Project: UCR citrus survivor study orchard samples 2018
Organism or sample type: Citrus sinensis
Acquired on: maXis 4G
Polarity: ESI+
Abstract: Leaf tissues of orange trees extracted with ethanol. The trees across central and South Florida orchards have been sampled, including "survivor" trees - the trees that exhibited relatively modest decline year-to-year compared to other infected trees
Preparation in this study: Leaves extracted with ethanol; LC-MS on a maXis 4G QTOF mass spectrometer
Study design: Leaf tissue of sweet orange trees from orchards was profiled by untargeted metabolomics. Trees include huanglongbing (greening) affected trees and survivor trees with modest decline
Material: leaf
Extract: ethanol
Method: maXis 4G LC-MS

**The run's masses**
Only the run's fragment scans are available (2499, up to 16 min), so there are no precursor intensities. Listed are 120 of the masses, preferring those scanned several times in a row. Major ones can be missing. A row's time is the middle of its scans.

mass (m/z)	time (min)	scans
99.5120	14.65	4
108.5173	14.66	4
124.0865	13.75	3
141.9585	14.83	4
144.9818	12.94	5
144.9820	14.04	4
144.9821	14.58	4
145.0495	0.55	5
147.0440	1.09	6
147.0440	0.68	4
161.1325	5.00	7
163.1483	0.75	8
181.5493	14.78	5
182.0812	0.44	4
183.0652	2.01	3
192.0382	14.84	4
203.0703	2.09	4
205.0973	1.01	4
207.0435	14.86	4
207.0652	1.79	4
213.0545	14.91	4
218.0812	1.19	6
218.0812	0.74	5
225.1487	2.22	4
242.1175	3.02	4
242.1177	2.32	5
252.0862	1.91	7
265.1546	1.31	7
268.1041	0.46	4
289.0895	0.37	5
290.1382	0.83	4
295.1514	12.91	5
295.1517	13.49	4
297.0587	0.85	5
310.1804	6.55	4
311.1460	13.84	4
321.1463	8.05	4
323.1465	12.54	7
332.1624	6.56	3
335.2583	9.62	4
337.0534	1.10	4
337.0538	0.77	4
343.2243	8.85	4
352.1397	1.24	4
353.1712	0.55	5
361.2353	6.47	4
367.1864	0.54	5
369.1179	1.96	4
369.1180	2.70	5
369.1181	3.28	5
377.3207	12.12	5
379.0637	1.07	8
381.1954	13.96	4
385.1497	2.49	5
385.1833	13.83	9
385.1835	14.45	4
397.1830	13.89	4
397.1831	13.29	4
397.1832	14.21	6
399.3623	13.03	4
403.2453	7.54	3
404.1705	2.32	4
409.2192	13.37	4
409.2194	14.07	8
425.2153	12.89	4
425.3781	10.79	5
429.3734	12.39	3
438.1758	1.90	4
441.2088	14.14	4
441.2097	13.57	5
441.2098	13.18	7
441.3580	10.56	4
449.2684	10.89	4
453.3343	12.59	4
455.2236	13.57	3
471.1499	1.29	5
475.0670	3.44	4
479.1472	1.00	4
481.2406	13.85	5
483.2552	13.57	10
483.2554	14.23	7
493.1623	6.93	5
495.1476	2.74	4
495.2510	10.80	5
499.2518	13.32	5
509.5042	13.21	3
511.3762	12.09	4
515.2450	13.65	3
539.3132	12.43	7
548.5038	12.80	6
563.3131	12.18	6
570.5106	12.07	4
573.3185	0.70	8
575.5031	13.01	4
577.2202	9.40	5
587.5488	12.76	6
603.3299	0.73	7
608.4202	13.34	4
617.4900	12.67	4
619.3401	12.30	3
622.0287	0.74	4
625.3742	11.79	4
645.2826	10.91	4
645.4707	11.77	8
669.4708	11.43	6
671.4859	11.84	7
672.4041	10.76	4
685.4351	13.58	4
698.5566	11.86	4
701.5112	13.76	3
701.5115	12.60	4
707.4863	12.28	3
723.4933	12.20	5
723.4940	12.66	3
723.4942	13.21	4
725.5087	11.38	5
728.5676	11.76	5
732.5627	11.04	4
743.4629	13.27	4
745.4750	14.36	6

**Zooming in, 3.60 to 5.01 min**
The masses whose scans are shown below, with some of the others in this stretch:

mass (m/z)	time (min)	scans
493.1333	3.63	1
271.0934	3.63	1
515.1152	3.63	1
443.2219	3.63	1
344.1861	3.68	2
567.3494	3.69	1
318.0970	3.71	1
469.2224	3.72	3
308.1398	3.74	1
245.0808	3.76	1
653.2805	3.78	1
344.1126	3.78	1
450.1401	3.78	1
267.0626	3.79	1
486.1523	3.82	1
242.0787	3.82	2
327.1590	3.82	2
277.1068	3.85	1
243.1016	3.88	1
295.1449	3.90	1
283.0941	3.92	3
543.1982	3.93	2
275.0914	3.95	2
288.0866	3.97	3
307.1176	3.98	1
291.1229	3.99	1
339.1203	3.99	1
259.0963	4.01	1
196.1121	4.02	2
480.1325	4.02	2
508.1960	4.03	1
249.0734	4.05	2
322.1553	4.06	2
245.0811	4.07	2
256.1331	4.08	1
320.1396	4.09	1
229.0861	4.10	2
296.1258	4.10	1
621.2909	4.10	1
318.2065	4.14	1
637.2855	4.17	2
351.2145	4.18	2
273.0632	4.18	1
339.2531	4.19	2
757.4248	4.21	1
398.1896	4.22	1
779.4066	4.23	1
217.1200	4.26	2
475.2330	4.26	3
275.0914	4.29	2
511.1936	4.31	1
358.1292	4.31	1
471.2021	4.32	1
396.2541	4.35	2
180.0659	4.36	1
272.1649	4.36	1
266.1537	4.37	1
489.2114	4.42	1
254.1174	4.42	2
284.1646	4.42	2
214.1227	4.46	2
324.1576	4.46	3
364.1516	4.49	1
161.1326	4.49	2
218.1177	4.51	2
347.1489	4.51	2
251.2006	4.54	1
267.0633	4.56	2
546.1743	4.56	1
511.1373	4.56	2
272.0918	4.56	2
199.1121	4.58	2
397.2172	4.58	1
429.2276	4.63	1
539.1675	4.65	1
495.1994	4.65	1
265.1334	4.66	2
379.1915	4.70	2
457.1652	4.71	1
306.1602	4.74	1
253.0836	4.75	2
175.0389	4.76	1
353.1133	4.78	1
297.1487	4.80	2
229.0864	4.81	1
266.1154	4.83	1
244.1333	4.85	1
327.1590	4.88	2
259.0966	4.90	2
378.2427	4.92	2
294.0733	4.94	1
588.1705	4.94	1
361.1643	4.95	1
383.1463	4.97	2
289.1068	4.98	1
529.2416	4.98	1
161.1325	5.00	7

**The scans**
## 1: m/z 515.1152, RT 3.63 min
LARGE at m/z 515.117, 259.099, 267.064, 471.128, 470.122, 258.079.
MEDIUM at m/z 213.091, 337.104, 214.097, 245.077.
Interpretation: Ion formula probably C23H24NaO12+. This ion alone may not settle the call.

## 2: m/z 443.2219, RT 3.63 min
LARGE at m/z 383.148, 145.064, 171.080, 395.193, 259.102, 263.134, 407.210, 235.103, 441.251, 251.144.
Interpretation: Unassigned.

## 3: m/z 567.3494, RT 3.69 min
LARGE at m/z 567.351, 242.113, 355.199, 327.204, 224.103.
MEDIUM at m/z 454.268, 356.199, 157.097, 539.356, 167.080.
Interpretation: C27H47N6O7+; most likely C27H46N6O7 as [M+H]+. No structure assigned. Estimated probability 0.97. Class: Carboxylic acids and derivatives.
Structure candidates for C27H46N6O7 [M+H]+, most likely first:
0.09 Cyclo(glycylleucylvalylleucylprolylseryl), CC(C)CC1N=C(O)C(C(C)C)N=C(O)C(CC(C)C)N=C(O)CN=C(O)C(CO)N=C(O)C2CCCN2C1=O
0.06 CCC(C)C1NC(=O)CNC(=O)C(CO)NC(=O)C2CCCN2C(=O)C(C(C)CC)NC(=O)C(C(C)C)NC1=O (in silico)
0.85 not listed
Annotated peaks:
157.097: C7H13N2O2+
167.080: C6H9N5O+•
224.103: C10H14N3O3+
242.113: C10H16N3O4+
355.199: C18H29NO6+•
356.199: C22H28O4+•
567.351: C27H47N6O7+ (precursor)

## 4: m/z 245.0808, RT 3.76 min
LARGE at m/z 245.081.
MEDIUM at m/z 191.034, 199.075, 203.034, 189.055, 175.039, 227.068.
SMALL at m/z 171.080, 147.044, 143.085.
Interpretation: The ion is C14H13O4+. Estimated probability 1.00. Class: Coumarins and derivatives. May be an in-source fragment.
Annotated peaks:
143.085: C11H11+
147.044: C9H7O2+ (C5H6O2 lost)
171.080: C12H11O+ (C2H2O3 lost)
175.039: C10H7O3+ (C4H6O lost)
189.055: C11H9O3+ (C3H4O lost)
191.034: C10H7O4+ (C4H6 lost)
199.075: C13H11O2+ (CH2O2 lost)
203.034: C11H7O4+ (C3H6 lost)
245.081: C14H13O4+ (precursor)

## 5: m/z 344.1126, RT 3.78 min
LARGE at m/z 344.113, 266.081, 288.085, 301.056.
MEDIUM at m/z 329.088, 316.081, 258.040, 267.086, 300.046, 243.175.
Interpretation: Ion formula probably C18H18NO6+. Estimated probability 0.84.
Annotated peaks:
266.081: C16H12NO3+ (C2H6O3 lost)
288.085: C15H14NO5+ (C3H4O lost)
301.056: C15H11NO6+•
316.081: C16H14NO6+ (C2H4 lost)
329.088: C17H15NO6+•
344.113: C18H18NO6+ (precursor)

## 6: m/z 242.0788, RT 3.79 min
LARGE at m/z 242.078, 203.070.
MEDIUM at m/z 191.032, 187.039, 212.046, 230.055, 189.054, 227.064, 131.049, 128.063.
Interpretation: The ion is C12H13NNaO3+. This ion alone may not settle the call. Estimated probability 0.91.
Annotated peaks:
131.049: C9H7O+
187.039: C11H7O3+
189.054: C11H9O3+ (CH4NNa lost)
203.070: C12H11O3+ (H2NNa lost)
242.078: C12H13NNaO3+ (precursor)

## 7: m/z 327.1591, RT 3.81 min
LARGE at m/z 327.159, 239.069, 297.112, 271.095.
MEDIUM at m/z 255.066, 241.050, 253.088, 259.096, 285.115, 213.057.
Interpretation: C20H23O4+; most likely C20H22O4 as [M+H]+. No structure assigned. Estimated probability 0.96.
Structure candidates for C20H22O4 [M+H]+, most likely first:
0.29 Dentatin, C=CC(C)(C)c1c2c(c(OC)c3ccc(=O)oc13)C=CC(C)(C)O2
0.17 C=CC(C)(C)c1c(OC)c2c(c3ccc(=O)oc13)OC(C)(C)C=C2
0.54 not listed
Annotated peaks:
239.069: C15H11O3+ (C5H12O lost)
241.050: C14H9O4+ (C6H14 lost)
259.096: C15H15O4+ (C5H8 lost)
271.095: C16H15O4+ (C4H8 lost)
297.112: C18H17O4+ (C2H6 lost)
327.159: C20H23O4+ (precursor)

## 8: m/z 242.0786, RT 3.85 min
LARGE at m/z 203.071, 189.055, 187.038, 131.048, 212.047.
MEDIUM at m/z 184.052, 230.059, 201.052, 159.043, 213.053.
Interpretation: The ion is C12H13NNaO3+. This ion alone may not settle the call. Estimated probability 0.94.
Annotated peaks:
159.043: C10H7O2+ (C2H6NNaO lost)
184.052: C12H8O2+•
187.038: C11H7O3+
201.052: C10H10NaO3+ (C2H3N lost)
203.071: C12H11O3+ (H2NNa lost)

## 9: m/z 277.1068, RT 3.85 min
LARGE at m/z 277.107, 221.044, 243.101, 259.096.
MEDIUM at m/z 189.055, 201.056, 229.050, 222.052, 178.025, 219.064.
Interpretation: C15H17O5+; most likely C15H16O5 as [M+H]+. No structure assigned. Estimated probability 0.94.
Annotated peaks:
178.025: C9H6O4+•
189.055: C11H9O3+ (C4H8O2 lost)
219.064: C12H11O4+ (C3H6O lost)
221.044: C11H9O5+ (C4H8 lost)
222.052: C11H10O5+•
259.096: C15H15O4+ (H2O lost)
277.107: C15H17O5+ (precursor)

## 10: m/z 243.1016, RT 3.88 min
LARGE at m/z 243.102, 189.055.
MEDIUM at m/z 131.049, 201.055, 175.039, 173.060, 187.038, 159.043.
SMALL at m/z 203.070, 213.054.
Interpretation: The ion is C15H15O3+. Estimated probability 1.00. Class: Coumarins and derivatives.
Annotated peaks:
131.049: C9H7O+
159.043: C10H7O2+ (C5H8O lost)
173.060: C11H9O2+ (C4H6O lost)
175.039: C10H7O3+ (C5H8 lost)
187.038: C11H7O3+ (C4H8 lost)
189.055: C11H9O3+ (C4H6 lost)
201.055: C12H9O3+ (C3H6 lost)
203.070: C12H11O3+ (C3H4 lost)
213.054: C13H9O3+ (C2H6 lost)
243.102: C15H15O3+ (precursor)

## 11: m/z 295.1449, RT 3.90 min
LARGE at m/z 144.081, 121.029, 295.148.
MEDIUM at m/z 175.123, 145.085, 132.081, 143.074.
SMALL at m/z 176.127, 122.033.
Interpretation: Low-mass fragments fit 144.081 C10H10N+, 132.081 C9H10N+.

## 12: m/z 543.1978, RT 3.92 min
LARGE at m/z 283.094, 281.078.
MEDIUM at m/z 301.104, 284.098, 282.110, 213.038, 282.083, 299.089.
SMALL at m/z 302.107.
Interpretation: The ion is C30H32NaO8+. Estimated probability 0.94.
Annotated peaks:
213.038: C9H9O6+
281.078: C15H14NaO4+
282.110: C14H18O6+•
283.094: C15H16NaO4+
299.089: C15H16NaO5+
301.104: C15H18NaO5+

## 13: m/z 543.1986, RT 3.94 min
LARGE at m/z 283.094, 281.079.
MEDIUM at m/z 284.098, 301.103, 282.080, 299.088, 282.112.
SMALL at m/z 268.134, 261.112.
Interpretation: The ion is C30H32NaO8+. Estimated probability 0.94.
Annotated peaks:
281.079: C15H14NaO4+
283.094: C15H16NaO4+
299.088: C15H16NaO5+
301.103: C15H18NaO5+

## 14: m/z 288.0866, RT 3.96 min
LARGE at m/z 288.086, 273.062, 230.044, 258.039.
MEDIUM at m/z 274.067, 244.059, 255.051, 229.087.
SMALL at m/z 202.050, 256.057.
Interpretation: C15H14NO5+; most likely C15H13NO5 as [M+H]+. No structure assigned. Estimated probability 0.97. Class: Quinolines and derivatives.
Structure candidates for C15H13NO5 [M+H]+, most likely first:
0.24 Citrusinine II, COc1c(O)cc(O)c2c(=O)c3cccc(O)c3n(C)c12
0.05 COc1c(O)cc(OC)c2c(=O)c3cccc(O)c3[nH]c12 (in silico)
0.71 not listed
Annotated peaks:
202.050: C11H8NO3+ (C4H6O2 lost)
230.044: C12H8NO4+ (C3H6O lost)
258.039: C13H8NO5+ (C2H6 lost)
273.062: C14H11NO5+•
288.086: C15H14NO5+ (precursor)

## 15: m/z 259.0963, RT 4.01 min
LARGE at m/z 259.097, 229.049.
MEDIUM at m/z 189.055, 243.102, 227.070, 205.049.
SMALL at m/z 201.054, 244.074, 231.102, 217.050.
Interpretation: The ion is C15H15O4+. Estimated probability 1.00. Class: Coumarins and derivatives.
Annotated peaks:
189.055: C11H9O3+ (C4H6O lost)
201.054: C12H9O3+ (C3H6O lost)
205.049: C11H9O4+ (C4H6 lost)
217.050: C12H9O4+ (C3H6 lost)
227.070: C14H11O3+ (CH4O lost)
229.049: C13H9O4+ (C2H6 lost)
259.097: C15H15O4+ (precursor)

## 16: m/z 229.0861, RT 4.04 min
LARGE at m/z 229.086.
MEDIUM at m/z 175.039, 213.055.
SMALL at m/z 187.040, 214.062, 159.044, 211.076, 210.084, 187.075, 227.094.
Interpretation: C14H13O3+; most likely C14H12O3 as [M+H]+. No structure assigned. Estimated probability 0.96.
Structure candidates for C14H12O3 [M+H]+, most likely first:
0.10 Seselin, CC1(C)C=Cc2c(ccc3ccc(=O)oc23)O1
0.10 Xanthyletin, CC1(C)C=Cc2cc3ccc(=O)oc3cc2O1
0.80 not listed
Annotated peaks:
159.044: C10H7O2+ (C4H6O lost)
175.039: C10H7O3+ (C4H6 lost)
187.040: C11H7O3+ (C3H6 lost)
187.075: C12H11O2+ (C2H2O lost)
211.076: C14H11O2+ (H2O lost)
213.055: C13H9O3+ (CH4 lost)
214.062: C13H10O3+•
229.086: C14H13O3+ (precursor)

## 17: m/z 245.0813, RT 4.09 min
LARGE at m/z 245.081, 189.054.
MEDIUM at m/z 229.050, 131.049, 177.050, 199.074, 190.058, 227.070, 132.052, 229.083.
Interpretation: The ion is C14H13O4+. Estimated probability 0.94.
Annotated peaks:
131.049: C9H7O+
189.054: C11H9O3+ (C3H4O lost)
199.074: C13H11O2+ (CH2O2 lost)
227.070: C14H11O3+ (H2O lost)
229.050: C13H9O4+ (CH4 lost)
245.081: C14H13O4+ (precursor)

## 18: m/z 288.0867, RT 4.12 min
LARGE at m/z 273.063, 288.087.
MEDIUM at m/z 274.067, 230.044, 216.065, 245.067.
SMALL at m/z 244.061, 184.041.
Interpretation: C15H14NO5+; most likely C15H13NO5 as [M+H]+. No structure assigned. Estimated probability 1.00.
Annotated peaks:
216.065: C12H10NO3+ (C3H4O2 lost)
230.044: C12H8NO4+ (C3H6O lost)
244.061: C13H10NO4+ (C2H4O lost)
273.063: C14H11NO5+•
288.087: C15H14NO5+ (precursor)

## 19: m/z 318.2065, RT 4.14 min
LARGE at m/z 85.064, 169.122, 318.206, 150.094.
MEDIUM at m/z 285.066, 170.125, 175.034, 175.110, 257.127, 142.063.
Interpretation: The ion is C19H28NO3+. Estimated probability 0.98.
Annotated peaks:
85.064: C5H9O+
169.122: C10H17O2+
318.206: C19H28NO3+ (precursor)

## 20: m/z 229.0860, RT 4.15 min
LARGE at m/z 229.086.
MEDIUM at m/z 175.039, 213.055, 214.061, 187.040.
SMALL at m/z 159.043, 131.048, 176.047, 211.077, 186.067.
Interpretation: Ion formula probably C14H13O3+. May be an in-source fragment. Estimated probability 0.55.
Annotated peaks:
131.048: C9H7O+ (C5H6O2 lost)
159.043: C10H7O2+ (C4H6O lost)
175.039: C10H7O3+ (C4H6 lost)
176.047: C10H8O3+•
186.067: C12H10O2+•
187.040: C11H7O3+ (C3H6 lost)
213.055: C13H9O3+ (CH4 lost)
229.086: C14H13O3+ (precursor)

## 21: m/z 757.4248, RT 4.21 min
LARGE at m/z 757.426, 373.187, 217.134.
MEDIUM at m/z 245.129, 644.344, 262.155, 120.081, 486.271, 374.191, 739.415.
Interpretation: C37H57N8O9+; most likely C37H56N8O9 as [M+H]+. No structure assigned. A better scan would help confirm this. Estimated probability 0.79.
Annotated peaks:
120.081: C8H10N+
217.134: C13H17N2O+
245.129: C14H17N2O2+
262.155: C14H20N3O2+
486.271: C25H36N5O5+
644.344: C36H46N5O6+
757.426: C37H57N8O9+ (precursor)

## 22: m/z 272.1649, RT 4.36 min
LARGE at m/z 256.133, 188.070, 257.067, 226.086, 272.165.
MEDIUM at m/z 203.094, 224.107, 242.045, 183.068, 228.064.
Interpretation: Ion formula probably C17H22NO2+. Estimated probability 0.80.
Structure candidates for C17H21NO2 [M+H]+, most likely first:
0.08 COc1cccc2c(=O)cc(CCC=C(C)C)n(C)c12 (in silico)
0.03 2,4-dimethoxy-8-methyl-3-(3-methylbut-2-enyl)quinoline, COc1nc2c(C)cccc2c(OC)c1CC=C(C)C
0.89 not listed
Annotated peaks:
188.070: C11H10NO2+ (C6H12 lost)
203.094: C12H13NO2+•
224.107: C15H14NO+
256.133: C16H18NO2+ (CH4 lost)
272.165: C17H22NO2+ (precursor)

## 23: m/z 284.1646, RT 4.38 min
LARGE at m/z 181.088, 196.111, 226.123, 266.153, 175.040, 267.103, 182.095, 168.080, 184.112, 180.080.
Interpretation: The ion is C18H22NO2+. Estimated probability 1.00.
Annotated peaks:
168.080: C12H10N+
180.080: C13H10N+
181.088: C13H11N+•
182.095: C13H12N+
184.112: C13H14N+
196.111: C14H14N+ (C4H8O2 lost)
226.123: C15H16NO+ (C3H6O lost)
266.153: C18H20NO+ (H2O lost)

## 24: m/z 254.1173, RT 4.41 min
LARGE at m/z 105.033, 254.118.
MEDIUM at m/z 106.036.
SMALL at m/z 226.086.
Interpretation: The ion is C16H16NO2+. Estimated probability 0.98.
Annotated peaks:
105.033: C7H5O+
226.086: C14H12NO2+ (C2H4 lost)
254.118: C16H16NO2+ (precursor)

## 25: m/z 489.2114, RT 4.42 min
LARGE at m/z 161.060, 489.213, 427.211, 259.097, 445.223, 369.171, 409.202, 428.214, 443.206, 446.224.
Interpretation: C26H33O9+; most likely C26H32O9 as [M+H]+. No structure assigned. Estimated probability 0.95.
Annotated peaks:
161.060: C10H9O2+
409.202: C25H29O5+ (CH4O4 lost)
427.211: C25H31O6+ (CH2O3 lost)
443.206: C25H31O7+ (CH2O2 lost)
445.223: C25H33O7+ (CO2 lost)
489.213: C26H33O9+ (precursor)

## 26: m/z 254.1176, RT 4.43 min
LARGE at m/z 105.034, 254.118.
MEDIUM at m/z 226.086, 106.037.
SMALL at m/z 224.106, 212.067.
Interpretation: The ion is C16H16NO2+. Estimated probability 0.98.
Structure candidates, most likely first:
0.17 Tembamide, COc1ccc(C(O)CNC(=O)c2ccccc2)cc1 as [M+H-H2O]+
0.04 N-[(E)-2-(4-methoxyphenyl)ethenyl]benzamide, COc1ccc(C=CNC(=O)c2ccccc2)cc1 as [M+H]+
0.79 not listed
Annotated peaks:
105.034: C7H5O+
226.086: C14H12NO2+ (C2H4 lost)
254.118: C16H16NO2+ (precursor)

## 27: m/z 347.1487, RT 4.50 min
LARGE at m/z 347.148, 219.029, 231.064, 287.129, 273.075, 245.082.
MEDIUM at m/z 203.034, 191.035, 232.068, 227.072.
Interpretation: C19H23O6+; most likely C19H22O6 as [M+H]+. No structure assigned. Estimated probability 0.99.
Annotated peaks:
203.034: C11H7O4+
219.029: C11H7O5+
231.064: C13H11O4+
273.075: C15H13O5+ (C4H10O lost)
347.148: C19H23O6+ (precursor)

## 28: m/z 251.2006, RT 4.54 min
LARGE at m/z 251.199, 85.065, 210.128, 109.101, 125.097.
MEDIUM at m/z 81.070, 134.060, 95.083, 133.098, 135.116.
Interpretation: The ion is C16H27O2+.

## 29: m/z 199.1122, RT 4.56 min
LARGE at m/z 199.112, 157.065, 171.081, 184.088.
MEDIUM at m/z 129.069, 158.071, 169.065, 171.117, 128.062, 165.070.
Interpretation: The ion is C14H15O+. Estimated probability 1.00.
Annotated peaks:
128.062: C10H8+•
129.069: C10H9+ (C4H6O lost)
157.065: C11H9O+ (C3H6 lost)
158.071: C11H10O+•
165.070: C13H9+
169.065: C12H9O+ (C2H6 lost)
171.081: C12H11O+ (C2H4 lost)
171.117: C13H15+ (CO lost)
184.088: C13H12O+•
199.112: C14H15O+ (precursor)

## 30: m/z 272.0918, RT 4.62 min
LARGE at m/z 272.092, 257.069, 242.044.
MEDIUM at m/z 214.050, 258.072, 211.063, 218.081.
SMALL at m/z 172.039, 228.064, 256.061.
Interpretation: C15H14NO4+; most likely C15H13NO4 as [M+H]+. No structure assigned. Estimated probability 0.97.
Annotated peaks:
172.039: C10H6NO2+
214.050: C12H8NO3+ (C3H6O lost)
218.081: C12H12NO3+ (C3H2O lost)
242.044: C13H8NO4+ (C2H6 lost)
257.069: C14H11NO4+•
272.092: C15H14NO4+ (precursor)

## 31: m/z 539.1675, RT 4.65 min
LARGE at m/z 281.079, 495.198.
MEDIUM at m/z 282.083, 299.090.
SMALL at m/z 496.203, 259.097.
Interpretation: The ion is C30H28NaO8+. Estimated probability 0.97.
Annotated peaks:
281.079: C17H13O4+
299.090: C17H15O5+

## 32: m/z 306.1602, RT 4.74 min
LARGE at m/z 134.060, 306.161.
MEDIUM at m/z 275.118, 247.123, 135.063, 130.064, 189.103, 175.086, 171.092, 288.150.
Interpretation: C19H20N3O+; most likely C19H19N3O as [M+H]+. No structure assigned. Estimated probability 1.00.
Annotated peaks:
130.064: C9H8N+
134.060: C8H8NO+
171.092: C11H11N2+
175.086: C10H11N2O+
189.103: C11H13N2O+
247.123: C17H15N2+ (C2H5NO lost)
275.118: C18H15N2O+ (CH5N lost)
288.150: C19H18N3+ (H2O lost)
306.161: C19H20N3O+ (precursor)

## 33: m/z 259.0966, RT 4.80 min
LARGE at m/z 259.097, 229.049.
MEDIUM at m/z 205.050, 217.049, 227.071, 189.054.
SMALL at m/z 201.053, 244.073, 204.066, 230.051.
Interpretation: The ion is C15H15O4+. Estimated probability 1.00. Class: Coumarins and derivatives.
Annotated peaks:
189.054: C11H9O3+ (C4H6O lost)
205.050: C11H9O4+ (C4H6 lost)
217.049: C12H9O4+ (C3H6 lost)
227.071: C14H11O3+ (CH4O lost)
229.049: C13H9O4+ (C2H6 lost)
244.073: C14H12O4+•
259.097: C15H15O4+ (precursor)

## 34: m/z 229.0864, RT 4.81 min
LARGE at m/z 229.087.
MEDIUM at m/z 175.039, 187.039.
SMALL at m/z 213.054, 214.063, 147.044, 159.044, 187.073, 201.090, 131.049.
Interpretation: C14H13O3+; most likely C14H12O3 as [M+H]+. No structure assigned. Estimated probability 0.97.
Structure candidates for C14H12O3 [M+H]+, most likely first:
0.19 Seselin, CC1(C)C=Cc2c(ccc3ccc(=O)oc23)O1
0.11 Xanthyletin, CC1(C)C=Cc2cc3ccc(=O)oc3cc2O1
0.70 not listed
Annotated peaks:
131.049: C9H7O+ (C5H6O2 lost)
147.044: C9H7O2+ (C5H6O lost)
159.044: C10H7O2+ (C4H6O lost)
175.039: C10H7O3+ (C4H6 lost)
187.039: C11H7O3+ (C3H6 lost)
201.090: C13H13O2+ (CO lost)
213.054: C13H9O3+ (CH4 lost)
214.063: C13H10O3+•
229.087: C14H13O3+ (precursor)

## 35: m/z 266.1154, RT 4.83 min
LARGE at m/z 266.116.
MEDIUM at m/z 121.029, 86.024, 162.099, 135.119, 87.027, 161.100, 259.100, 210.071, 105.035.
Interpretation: The ion is C15H17NNaO2+. This ion alone may not settle the call.

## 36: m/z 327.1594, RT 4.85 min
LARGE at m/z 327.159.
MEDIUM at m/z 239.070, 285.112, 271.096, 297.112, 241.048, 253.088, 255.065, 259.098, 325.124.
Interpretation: C20H23O4+; most likely C20H22O4 as [M+H]+. No structure assigned. Estimated probability 0.97.
Structure candidates for C20H22O4 [M+H]+, most likely first:
0.29 Dentatin, C=CC(C)(C)c1c2c(c(OC)c3ccc(=O)oc13)C=CC(C)(C)O2
0.17 C=CC(C)(C)c1c(OC)c2c(c3ccc(=O)oc13)OC(C)(C)C=C2
0.54 not listed
Annotated peaks:
239.070: C15H11O3+ (C5H12O lost)
255.065: C15H11O4+ (C5H12 lost)
271.096: C16H15O4+ (C4H8 lost)
285.112: C17H17O4+ (C3H6 lost)
297.112: C18H17O4+ (C2H6 lost)
327.159: C20H23O4+ (precursor)

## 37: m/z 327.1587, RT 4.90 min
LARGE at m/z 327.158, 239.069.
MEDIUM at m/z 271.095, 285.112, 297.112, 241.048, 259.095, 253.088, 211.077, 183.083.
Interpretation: C20H23O4+; most likely C20H22O4 as [M+H]+. No structure assigned. Estimated probability 0.97.
Structure candidates for C20H22O4 [M+H]+, most likely first:
0.29 Dentatin, C=CC(C)(C)c1c2c(c(OC)c3ccc(=O)oc13)C=CC(C)(C)O2
0.17 C=CC(C)(C)c1c(OC)c2c(c3ccc(=O)oc13)OC(C)(C)C=C2
0.54 not listed
Annotated peaks:
239.069: C15H11O3+ (C5H12O lost)
241.048: C14H9O4+ (C6H14 lost)
259.095: C15H15O4+ (C5H8 lost)
271.095: C16H15O4+ (C4H8 lost)
285.112: C17H17O4+ (C3H6 lost)
297.112: C18H17O4+ (C2H6 lost)
327.158: C20H23O4+ (precursor)

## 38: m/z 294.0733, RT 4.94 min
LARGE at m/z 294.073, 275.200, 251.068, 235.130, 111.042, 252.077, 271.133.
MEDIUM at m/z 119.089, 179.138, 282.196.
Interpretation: Ion formula probably C15H13NNaO4+. This ion alone may not settle the call.

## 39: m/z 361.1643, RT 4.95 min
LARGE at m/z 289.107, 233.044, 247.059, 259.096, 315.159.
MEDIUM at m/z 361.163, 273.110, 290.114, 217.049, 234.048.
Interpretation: C20H25O6+; most likely C20H24O6 as [M+H]+. No structure assigned. Estimated probability 0.96.
Annotated peaks:
217.049: C12H9O4+
233.044: C12H9O5+
247.059: C13H11O5+
259.096: C15H15O4+
289.107: C16H17O5+ (C4H8O lost)
315.159: C19H23O4+ (CH2O2 lost)
361.163: C20H25O6+ (precursor)

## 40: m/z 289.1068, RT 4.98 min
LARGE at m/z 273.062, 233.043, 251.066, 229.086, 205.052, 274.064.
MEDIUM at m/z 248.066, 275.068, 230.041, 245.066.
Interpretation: Ion formula probably C16H17O5+. A better scan would help confirm this.

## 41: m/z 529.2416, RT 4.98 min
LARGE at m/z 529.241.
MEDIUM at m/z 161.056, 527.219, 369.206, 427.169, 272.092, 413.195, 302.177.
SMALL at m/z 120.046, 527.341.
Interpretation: No confident match or formula.

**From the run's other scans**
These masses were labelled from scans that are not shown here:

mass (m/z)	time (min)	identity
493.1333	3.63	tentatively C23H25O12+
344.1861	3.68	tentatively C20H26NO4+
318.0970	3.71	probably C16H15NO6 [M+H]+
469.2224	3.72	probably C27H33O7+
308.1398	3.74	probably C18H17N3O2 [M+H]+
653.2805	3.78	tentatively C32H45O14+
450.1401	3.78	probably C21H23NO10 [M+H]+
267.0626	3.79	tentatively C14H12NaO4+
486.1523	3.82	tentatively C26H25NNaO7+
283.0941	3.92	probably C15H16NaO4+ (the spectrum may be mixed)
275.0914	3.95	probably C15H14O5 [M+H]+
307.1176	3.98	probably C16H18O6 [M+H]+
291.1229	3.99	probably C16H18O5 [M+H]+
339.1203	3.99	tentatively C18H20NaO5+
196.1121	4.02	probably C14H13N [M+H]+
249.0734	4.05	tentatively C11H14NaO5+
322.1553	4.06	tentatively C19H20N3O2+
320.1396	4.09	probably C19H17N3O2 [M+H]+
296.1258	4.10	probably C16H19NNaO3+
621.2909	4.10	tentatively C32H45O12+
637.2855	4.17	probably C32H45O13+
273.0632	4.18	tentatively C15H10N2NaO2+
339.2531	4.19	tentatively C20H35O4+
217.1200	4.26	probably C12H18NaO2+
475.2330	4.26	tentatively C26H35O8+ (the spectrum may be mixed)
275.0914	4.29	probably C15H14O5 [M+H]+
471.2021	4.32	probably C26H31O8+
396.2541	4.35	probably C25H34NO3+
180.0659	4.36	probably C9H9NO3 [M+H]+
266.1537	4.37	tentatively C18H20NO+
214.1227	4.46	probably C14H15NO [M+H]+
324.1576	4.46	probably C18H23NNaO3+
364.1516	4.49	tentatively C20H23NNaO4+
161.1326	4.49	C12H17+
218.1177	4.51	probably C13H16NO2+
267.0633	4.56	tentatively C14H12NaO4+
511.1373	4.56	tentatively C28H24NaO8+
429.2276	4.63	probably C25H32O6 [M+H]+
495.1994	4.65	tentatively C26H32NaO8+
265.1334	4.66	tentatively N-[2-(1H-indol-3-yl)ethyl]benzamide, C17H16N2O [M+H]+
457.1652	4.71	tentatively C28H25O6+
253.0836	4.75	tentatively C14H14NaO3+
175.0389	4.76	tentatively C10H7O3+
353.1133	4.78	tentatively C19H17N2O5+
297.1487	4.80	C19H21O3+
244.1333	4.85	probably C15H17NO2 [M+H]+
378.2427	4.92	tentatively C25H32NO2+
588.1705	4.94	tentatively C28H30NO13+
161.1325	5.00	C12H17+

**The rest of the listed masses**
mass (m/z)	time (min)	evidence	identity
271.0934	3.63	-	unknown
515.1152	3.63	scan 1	tentatively C23H24NaO12+
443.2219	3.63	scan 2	unknown
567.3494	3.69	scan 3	probably C27H46N6O7 [M+H]+
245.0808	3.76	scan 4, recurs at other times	C14H13O4+ (perhaps background, or a peak's tail)
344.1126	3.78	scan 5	tentatively C18H18NO6+
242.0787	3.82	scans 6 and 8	probably C12H13NNaO3+
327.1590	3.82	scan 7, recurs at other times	probably C20H22O4 [M+H]+ (perhaps background, or a peak's tail)
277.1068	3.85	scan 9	probably C15H16O5 [M+H]+
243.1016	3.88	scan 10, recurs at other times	C15H15O3+ (perhaps background, or a peak's tail)
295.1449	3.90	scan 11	unknown
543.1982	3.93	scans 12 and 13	C30H32NaO8+
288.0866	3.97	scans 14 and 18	probably C15H13NO5 [M+H]+
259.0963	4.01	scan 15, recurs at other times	C15H15O4+ (perhaps background, or a peak's tail)
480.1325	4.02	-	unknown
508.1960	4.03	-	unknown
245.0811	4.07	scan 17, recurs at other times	C14H13O4+ (perhaps background, or a peak's tail)
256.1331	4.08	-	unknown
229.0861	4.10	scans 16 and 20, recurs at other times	probably C14H12O3 [M+H]+ (perhaps background, or a peak's tail)
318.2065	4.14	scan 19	C19H28NO3+
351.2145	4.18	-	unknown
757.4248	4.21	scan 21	probably C37H56N8O9 [M+H]+
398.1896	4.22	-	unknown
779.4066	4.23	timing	probably [M+Na]+ of the molecule that gives 757.4248 (C37H56N8O9)
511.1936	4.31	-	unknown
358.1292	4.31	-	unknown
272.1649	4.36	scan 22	tentatively C17H22NO2+
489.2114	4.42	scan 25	probably C26H32O9 [M+H]+
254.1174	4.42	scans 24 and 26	C16H16NO2+
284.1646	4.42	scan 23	C18H22NO2+
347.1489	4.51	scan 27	probably C19H22O6 [M+H]+
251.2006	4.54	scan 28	probably C16H27O2+
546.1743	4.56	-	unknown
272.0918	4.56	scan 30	probably C15H13NO4 [M+H]+
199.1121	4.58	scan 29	C14H15O+
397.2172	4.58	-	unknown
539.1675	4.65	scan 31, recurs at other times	C30H28NaO8+ (perhaps background, or a peak's tail)
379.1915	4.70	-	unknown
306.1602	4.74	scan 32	probably C19H19N3O [M+H]+
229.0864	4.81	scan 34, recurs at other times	probably C14H12O3 [M+H]+ (perhaps background, or a peak's tail)
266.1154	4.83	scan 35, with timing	probably [M+Na]+ of the molecule that gives 244.1333 (C15H17NO2)
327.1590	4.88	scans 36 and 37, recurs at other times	probably C20H22O4 [M+H]+ (perhaps background, or a peak's tail)
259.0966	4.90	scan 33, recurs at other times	C15H15O4+ (perhaps background, or a peak's tail)
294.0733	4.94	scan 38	tentatively C15H13NNaO4+
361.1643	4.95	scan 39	probably C20H24O6 [M+H]+
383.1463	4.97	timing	probably [M+Na]+ of the molecule that gives 361.1643 (C20H24O6)
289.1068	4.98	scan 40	tentatively C16H17O5+
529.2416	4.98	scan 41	unknown

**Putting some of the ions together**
- At 4.21 min, 2 masses probably come from one molecule, C37H56N8O9: 757.4248 [M+H]+ and 779.4066 [M+Na]+.
- At 4.85 min, 2 masses probably come from one molecule, C15H17NO2: 244.1333 [M+H]+ and 266.1154 [M+Na]+.
- At 4.95 min, 2 masses probably come from one molecule, C20H24O6: 361.1643 [M+H]+ and 383.1463 [M+Na]+.